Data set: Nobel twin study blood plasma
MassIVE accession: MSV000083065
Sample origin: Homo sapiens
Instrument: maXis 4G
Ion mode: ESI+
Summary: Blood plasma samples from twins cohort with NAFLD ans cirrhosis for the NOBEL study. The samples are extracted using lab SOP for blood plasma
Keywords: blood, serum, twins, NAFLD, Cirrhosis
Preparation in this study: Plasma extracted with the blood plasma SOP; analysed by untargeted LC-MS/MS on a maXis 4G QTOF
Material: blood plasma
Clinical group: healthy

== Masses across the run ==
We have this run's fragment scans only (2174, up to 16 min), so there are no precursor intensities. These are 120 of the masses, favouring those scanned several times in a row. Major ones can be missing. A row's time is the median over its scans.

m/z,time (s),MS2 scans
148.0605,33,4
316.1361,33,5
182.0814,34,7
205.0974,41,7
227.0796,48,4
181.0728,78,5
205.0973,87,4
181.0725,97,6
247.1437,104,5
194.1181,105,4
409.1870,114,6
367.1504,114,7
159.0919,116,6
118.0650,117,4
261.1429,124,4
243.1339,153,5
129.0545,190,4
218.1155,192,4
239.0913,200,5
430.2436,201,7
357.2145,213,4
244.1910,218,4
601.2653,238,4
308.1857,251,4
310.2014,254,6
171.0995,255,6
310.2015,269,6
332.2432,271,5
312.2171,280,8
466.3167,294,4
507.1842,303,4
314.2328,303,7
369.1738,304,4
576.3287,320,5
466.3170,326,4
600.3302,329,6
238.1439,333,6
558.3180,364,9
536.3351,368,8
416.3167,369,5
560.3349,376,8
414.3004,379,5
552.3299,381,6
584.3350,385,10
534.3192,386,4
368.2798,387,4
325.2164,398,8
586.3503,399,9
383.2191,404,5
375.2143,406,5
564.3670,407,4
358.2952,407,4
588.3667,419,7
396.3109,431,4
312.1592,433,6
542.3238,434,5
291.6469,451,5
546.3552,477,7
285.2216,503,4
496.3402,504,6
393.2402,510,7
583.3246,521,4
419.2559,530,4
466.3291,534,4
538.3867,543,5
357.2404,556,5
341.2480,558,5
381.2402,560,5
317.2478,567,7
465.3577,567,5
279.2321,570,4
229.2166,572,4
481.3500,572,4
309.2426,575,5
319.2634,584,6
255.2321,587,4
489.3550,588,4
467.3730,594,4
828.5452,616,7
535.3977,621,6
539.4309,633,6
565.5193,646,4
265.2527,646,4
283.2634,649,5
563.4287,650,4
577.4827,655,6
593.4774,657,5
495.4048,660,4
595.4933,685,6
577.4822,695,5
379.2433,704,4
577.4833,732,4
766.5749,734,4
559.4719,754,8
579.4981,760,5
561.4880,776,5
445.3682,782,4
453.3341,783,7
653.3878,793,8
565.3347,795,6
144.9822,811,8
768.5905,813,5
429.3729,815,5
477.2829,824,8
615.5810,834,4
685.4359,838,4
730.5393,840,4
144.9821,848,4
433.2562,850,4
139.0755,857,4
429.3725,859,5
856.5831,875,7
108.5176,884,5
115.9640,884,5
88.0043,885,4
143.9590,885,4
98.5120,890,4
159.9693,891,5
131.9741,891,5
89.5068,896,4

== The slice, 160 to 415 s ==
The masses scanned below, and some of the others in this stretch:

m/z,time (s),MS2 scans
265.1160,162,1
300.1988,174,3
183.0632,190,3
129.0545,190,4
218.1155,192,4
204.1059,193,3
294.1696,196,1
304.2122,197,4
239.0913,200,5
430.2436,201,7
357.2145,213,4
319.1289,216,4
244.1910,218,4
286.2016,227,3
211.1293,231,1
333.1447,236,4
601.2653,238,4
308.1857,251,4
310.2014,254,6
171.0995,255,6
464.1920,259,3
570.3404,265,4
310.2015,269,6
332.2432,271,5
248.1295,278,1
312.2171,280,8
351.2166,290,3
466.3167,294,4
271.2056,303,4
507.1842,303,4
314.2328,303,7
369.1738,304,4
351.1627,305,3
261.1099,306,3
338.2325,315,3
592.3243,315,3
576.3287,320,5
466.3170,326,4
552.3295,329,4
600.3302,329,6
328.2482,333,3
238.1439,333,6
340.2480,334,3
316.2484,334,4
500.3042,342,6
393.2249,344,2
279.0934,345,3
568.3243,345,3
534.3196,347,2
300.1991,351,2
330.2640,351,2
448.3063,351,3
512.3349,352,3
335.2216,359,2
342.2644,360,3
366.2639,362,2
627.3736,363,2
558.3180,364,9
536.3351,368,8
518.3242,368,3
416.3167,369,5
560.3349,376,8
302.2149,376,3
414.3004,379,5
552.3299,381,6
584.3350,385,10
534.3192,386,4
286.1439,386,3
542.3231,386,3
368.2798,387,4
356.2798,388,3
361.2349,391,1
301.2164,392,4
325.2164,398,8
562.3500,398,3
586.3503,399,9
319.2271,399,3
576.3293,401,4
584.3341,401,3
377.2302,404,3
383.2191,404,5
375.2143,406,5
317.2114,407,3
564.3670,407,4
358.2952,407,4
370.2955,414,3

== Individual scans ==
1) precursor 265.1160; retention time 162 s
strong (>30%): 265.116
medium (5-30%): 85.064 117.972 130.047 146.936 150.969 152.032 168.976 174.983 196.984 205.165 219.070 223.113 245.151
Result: Composition C11H18N2NaO4+; not identified further. This ion alone may not settle the call.

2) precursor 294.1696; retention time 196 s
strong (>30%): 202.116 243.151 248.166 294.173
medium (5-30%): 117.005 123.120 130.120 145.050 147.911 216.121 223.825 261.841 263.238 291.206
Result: Unknown.

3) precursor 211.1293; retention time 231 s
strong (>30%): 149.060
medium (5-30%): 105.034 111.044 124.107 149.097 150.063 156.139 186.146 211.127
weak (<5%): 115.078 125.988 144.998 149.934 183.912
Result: Not annotated.

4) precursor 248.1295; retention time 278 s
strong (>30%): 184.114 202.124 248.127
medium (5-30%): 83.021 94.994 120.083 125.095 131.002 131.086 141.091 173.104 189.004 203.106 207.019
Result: Mass differences fit CH2O2 to 202.124, CH2O2 + H2O to 184.114. Fragments with one fitting formula: 141.091 C8H13O2+.

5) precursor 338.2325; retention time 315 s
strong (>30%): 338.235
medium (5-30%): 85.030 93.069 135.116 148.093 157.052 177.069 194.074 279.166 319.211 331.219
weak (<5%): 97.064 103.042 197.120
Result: Fragments with one fitting formula: 97.064 C6H9O+.

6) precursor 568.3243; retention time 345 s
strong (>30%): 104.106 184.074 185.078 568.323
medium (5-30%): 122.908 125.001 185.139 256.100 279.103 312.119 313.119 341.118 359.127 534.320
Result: Tentative composition C26H51NO10P+. A better scan would help confirm this.

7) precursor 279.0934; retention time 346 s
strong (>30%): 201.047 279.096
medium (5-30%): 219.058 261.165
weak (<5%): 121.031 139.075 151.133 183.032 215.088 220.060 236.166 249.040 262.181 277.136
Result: Mass differences fit C6H6 to 201.047.

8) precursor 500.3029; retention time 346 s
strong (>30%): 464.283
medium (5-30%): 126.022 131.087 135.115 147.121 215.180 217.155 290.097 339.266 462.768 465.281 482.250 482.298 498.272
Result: [M+H]+ of C26H45NO6S; a weak lead is Taurodeoxycholic acid, CC(CCC(=O)NCCS(=O)(=O)O)C1CCC2C3CCC4CC(O)CCC4(C)C3CC(O)C12C or something close to it. (p = 0.56).
Structure candidates for C26H45NO6S [M+H]+, most likely first:
  Taurodeoxycholic acid, CC(CCC(=O)NCCS(=O)(=O)O)C1CCC2C3CCC4CC(O)CCC4(C)C3CC(O)C12C, p=26%
  Taurochenodeoxycholic acid, CC(CCC(=O)NCCS(=O)(=O)O)C1CCC2C3C(O)CC4CC(O)CCC4(C)C3CCC12C, p=5%
  none of these, p=69%
Peak formulas, by exact mass:
  126.022 = C2H8NO3S+
  147.121 = C8H19S+
  215.180 = C16H23+
  464.283 = C26H42NO4S+

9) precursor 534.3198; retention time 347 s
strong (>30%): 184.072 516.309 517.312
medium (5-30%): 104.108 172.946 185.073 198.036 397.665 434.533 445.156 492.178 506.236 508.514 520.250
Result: Tentative composition C26H49NO8P+. A better scan would help confirm this.

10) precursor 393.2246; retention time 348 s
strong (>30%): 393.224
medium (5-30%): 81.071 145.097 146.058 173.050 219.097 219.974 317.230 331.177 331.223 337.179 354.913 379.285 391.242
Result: Fragments with one fitting formula: 145.097 C6H13N2O2+.

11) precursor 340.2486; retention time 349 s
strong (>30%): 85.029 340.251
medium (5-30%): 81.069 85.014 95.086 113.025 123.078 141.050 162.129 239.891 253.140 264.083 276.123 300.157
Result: Fragments with one fitting formula: 81.069 C6H9+.

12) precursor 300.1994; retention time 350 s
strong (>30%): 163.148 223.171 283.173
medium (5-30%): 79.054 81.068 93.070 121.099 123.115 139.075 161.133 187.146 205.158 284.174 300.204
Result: Tentative composition C16H30NO2S+. A better scan would help confirm this. (p = 0.81).
Peak formulas, by exact mass:
  79.054 = C6H7+
  93.070 = C7H9+
  139.075 = C8H11O2+
  161.133 = C12H17+
  163.148 = C12H19+
  205.158 = C14H21O+
  283.173 = C16H27O2S+

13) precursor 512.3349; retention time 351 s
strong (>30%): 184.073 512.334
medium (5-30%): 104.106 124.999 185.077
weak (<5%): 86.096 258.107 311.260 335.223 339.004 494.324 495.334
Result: Likely formula C24H50NO8P ([M+H]+, ion C24H51NO8P+). A better scan would help confirm this. (p = 0.74).
Peak formulas, by exact mass:
  86.096 = C5H12N+
  104.106 = C5H14NO+
  124.999 = C2H6O4P+
  512.334 = C24H51NO8P+ precursor

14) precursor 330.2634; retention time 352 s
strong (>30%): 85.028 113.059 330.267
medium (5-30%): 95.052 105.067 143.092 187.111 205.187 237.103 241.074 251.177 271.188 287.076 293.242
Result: Fragments with one fitting formula: 85.028 C4H5O2+.

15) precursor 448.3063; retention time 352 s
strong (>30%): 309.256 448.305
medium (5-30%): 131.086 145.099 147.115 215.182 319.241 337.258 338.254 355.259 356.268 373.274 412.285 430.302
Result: Composition C26H42NO5+; not identified further. A better scan would help confirm this.

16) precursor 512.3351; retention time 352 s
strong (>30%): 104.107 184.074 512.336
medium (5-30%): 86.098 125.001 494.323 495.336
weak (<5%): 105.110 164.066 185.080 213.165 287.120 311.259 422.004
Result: A weak lead: LPC 16:0;O, C24H50NO8P, [M+H]+. (p = 0.93).
Peak formulas, by exact mass:
  104.107 = C5H14NO+
  125.001 = C2H6O4P+
  311.259 = C19H35O3+
  494.323 = C24H49NO7P+
  512.336 = C24H51NO8P+ precursor

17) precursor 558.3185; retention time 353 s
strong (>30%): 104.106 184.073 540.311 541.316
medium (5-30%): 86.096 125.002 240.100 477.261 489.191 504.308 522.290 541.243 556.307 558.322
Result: Likely formula C28H48NO8P ([M+H]+, ion C28H49NO8P+). (p = 0.77). Class: Glycerophospholipids.
Peak formulas, by exact mass:
  86.096 = C5H12N+
  240.100 = C8H19NO5P+
  477.261 = C23H42O8P+
  504.308 = C25H47NO7P+
  558.322 = C28H49NO8P+ precursor

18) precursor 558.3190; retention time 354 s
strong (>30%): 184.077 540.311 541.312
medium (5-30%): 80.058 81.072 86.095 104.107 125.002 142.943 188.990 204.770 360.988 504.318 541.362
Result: Likely formula C28H48NO8P ([M+H]+, ion C28H49NO8P+).

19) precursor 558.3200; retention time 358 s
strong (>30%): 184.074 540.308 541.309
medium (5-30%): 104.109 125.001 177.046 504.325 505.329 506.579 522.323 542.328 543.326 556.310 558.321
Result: Composition C28H49NO8P+; not identified further. A better scan would help confirm this. (p = 0.94).
Peak formulas, by exact mass:
  540.308 = C28H47NO7P+
  558.321 = C28H49NO8P+ precursor

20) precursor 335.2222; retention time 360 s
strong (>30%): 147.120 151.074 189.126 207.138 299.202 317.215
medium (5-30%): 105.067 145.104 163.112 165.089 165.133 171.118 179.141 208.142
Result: Composition C20H31O4+; not identified further.

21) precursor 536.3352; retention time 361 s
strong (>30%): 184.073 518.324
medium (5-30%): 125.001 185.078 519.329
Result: Likely formula C26H50NO8P ([M+H]+, ion C26H51NO8P+). (p = 0.80). Class: Glycerophospholipids.
Peak formulas, by exact mass:
  125.001 = C2H6O4P+
  518.324 = C26H49NO7P+

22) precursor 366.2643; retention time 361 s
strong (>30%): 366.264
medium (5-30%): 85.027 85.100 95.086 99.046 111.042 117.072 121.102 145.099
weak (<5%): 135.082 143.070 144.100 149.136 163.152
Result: Tentative composition C21H36NO4+.

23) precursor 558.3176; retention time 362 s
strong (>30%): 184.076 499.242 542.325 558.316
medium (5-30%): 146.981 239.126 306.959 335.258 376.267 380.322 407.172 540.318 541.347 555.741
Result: Appears at about the same time as scan 21, and the two masses fit one molecule, C26H50NO8P, as [M+H]+ there and [M+Na]+ here. From this scan alone: Tentative composition C28H49NO8P+. A better scan would help confirm this.

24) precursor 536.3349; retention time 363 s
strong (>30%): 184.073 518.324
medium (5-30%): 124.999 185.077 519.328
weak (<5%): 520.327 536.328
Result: Likely formula C26H50NO8P ([M+H]+, ion C26H51NO8P+). (p = 0.80). Class: Glycerophospholipids.
Peak formulas, by exact mass:
  124.999 = C2H6O4P+
  518.324 = C26H49NO7P+

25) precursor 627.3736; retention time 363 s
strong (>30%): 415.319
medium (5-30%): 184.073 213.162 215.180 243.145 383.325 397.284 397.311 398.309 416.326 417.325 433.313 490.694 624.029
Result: Likely formula C33H54O11 ([M+H]+, ion C33H55O11+).

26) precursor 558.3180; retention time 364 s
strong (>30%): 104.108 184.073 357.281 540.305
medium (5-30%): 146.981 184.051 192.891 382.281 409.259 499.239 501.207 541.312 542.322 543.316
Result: Comes out with scan 21, and the two masses fit one molecule, C26H50NO8P, as [M+H]+ there and [M+Na]+ here. From this scan alone: Tentative composition C28H49NO8P+.

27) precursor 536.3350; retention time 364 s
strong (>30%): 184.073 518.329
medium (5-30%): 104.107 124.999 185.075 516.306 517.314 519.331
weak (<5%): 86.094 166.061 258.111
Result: Likely formula C26H50NO8P ([M+H]+, ion C26H51NO8P+). A better scan would help confirm this. (p = 0.83).
Peak formulas, by exact mass:
  104.107 = C5H14NO+

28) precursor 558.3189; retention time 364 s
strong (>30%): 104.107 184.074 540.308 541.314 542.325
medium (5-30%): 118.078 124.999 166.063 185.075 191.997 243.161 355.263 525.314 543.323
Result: Comes out with scan 21, and together they fit one molecule, C26H50NO8P, as [M+H]+ there and [M+Na]+ here. Without that clue: Likely formula C28H48NO8P ([M+H]+, ion C28H49NO8P+). (p = 0.86). Class: Glycerophospholipids.
Peak formulas, by exact mass:
  104.107 = C5H14NO+
  124.999 = C2H6O4P+
  166.063 = C5H13NO3P+
  243.161 = C16H21NO+•
  355.263 = C24H35O2+
  540.308 = C28H47NO7P+

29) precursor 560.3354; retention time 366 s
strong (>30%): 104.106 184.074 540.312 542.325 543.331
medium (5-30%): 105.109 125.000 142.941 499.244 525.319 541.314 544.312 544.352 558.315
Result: Probably LPC 20:4;O, C28H50NO8P, as [M+H]+. (p = 0.75).
Peak formulas, by exact mass:
  125.000 = C2H6O4P+
  542.325 = C28H49NO7P+
  543.331 = C28H50NO7P+•

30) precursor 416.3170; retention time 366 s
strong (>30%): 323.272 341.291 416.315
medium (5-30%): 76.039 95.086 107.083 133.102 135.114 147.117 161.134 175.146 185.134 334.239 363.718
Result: [M+H-H2O]+ of C26H43NO4; a weak lead is Glycolithocholic acid, CC(CCC(=O)NCC(=O)O)C1CCC2C3CCC4CC(O)CCC4(C)C3CCC12C or something close to it.

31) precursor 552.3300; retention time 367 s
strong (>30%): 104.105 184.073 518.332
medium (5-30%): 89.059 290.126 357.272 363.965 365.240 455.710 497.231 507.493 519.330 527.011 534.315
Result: Tentative composition C26H51NO9P+.

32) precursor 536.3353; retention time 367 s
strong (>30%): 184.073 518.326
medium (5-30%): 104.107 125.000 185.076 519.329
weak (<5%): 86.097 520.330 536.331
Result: Likely formula C26H50NO8P ([M+H]+, ion C26H51NO8P+). (p = 0.81). Class: Glycerophospholipids.
Peak formulas, by exact mass:
  86.097 = C5H12N+
  104.107 = C5H14NO+
  125.000 = C2H6O4P+
  518.326 = C26H49NO7P+

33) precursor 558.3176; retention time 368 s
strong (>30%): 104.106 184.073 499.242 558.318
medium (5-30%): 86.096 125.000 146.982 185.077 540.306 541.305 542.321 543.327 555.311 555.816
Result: Comes out with scan 21, and the two masses fit one molecule, C26H50NO8P, as [M+H]+ there and [M+Na]+ here. The ion is then C26H50NNaO8P+.
Peak formulas, by exact mass:
  86.096 = C5H12N+
  104.106 = C5H14NO+
  146.982 = C2H5NaO4P+
  499.242 = C23H41NaO8P+
  540.306 = C26H48NNaO7P+
  558.318 = C26H50NNaO8P+ precursor

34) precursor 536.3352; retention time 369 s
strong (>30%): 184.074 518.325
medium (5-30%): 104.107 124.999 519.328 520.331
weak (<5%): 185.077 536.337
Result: Likely formula C26H50NO8P ([M+H]+, ion C26H51NO8P+). (p = 0.81). Class: Glycerophospholipids.
Peak formulas, by exact mass:
  104.107 = C5H14NO+
  124.999 = C2H6O4P+
  518.325 = C26H49NO7P+
  536.337 = C26H51NO8P+ precursor

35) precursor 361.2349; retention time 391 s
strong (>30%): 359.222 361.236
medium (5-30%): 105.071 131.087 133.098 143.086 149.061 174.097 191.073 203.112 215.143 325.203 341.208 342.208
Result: Tentative composition C20H34NaO4+.

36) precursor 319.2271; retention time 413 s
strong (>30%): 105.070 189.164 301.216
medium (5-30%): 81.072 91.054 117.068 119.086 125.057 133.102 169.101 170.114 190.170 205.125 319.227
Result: A weak lead: FA 20:5;O, C20H30O3, [M+H]+. (p = 0.56).
Peak formulas, by exact mass:
  91.054 = C7H7+
  105.070 = C8H9+
  119.086 = C9H11+
  169.101 = C13H13+
  189.164 = C14H21+
  301.216 = C20H29O2+
  319.227 = C20H31O3+ precursor

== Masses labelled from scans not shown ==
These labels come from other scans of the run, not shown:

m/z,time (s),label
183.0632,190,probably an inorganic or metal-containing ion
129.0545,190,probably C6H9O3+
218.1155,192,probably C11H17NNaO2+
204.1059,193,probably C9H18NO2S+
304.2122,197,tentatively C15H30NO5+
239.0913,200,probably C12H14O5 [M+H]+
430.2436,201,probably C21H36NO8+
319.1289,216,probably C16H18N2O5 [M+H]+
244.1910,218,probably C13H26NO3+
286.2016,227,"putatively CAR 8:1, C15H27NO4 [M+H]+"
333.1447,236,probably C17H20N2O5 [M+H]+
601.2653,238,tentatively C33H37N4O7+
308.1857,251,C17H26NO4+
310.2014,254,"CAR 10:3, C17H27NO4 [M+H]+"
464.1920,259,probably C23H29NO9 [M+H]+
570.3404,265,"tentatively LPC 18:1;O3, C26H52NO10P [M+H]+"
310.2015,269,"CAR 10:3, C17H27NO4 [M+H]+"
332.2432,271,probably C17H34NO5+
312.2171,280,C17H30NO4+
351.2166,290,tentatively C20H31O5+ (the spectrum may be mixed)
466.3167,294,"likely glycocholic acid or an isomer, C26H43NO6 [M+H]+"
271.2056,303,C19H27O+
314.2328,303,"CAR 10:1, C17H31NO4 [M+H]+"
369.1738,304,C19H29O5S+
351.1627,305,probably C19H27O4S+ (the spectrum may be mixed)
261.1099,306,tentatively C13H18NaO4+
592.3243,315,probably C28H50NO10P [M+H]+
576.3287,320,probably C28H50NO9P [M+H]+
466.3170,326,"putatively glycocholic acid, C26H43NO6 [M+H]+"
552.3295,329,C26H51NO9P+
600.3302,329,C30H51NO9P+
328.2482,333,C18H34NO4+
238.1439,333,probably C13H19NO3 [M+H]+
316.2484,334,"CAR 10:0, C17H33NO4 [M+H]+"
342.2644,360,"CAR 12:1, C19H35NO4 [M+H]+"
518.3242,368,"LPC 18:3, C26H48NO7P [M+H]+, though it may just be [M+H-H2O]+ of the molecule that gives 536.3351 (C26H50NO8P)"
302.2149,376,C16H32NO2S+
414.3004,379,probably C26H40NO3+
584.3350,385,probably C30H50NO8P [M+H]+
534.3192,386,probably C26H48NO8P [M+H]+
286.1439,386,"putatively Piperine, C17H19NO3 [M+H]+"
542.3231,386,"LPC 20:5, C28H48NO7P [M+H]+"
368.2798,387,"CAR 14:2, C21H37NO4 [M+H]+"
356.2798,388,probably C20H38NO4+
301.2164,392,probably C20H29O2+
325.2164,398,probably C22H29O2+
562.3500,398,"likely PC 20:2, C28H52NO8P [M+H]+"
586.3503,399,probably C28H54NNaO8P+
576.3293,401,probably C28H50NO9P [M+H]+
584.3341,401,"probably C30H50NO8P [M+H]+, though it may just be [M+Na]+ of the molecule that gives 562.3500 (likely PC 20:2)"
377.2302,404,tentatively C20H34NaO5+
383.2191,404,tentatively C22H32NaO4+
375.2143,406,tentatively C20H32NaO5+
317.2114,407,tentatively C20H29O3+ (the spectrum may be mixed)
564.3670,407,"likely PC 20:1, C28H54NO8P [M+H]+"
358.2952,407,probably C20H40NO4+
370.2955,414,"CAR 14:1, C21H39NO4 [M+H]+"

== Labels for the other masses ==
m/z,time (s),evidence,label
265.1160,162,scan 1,probably C11H18N2NaO4+
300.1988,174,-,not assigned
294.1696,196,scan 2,not assigned
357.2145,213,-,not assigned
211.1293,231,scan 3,not assigned
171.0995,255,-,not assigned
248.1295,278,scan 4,not assigned
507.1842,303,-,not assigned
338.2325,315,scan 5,not assigned
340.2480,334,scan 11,not assigned
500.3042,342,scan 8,"tentatively Taurodeoxycholic acid or an isomer, C26H45NO6S [M+H]+"
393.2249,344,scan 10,not assigned
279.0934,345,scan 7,not assigned
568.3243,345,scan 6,tentatively C26H51NO10P+
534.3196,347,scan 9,tentatively C26H49NO8P+
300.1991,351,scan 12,tentatively C16H30NO2S+
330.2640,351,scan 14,not assigned
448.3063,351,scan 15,probably C26H42NO5+
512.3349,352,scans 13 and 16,"tentatively LPC 16:0;O, C24H50NO8P [M+H]+"
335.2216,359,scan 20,probably C20H31O4+
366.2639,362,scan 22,tentatively C21H36NO4+
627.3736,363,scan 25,probably C33H54O11 [M+H]+
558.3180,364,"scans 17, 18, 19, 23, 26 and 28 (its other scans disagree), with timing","probably C28H48NO8P [M+H]+, though it may just be [M+Na]+ of the molecule that gives 536.3351 (C26H50NO8P)"
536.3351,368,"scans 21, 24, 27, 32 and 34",probably C26H50NO8P [M+H]+
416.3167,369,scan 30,"tentatively Glycolithocholic acid or an isomer, C26H43NO4 [M+H-H2O]+"
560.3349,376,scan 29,"likely LPC 20:4;O, C28H50NO8P [M+H]+"
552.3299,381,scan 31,tentatively C26H51NO9P+
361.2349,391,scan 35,tentatively C20H34NaO4+
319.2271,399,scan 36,"tentatively FA 20:5;O, C20H30O3 [M+H]+"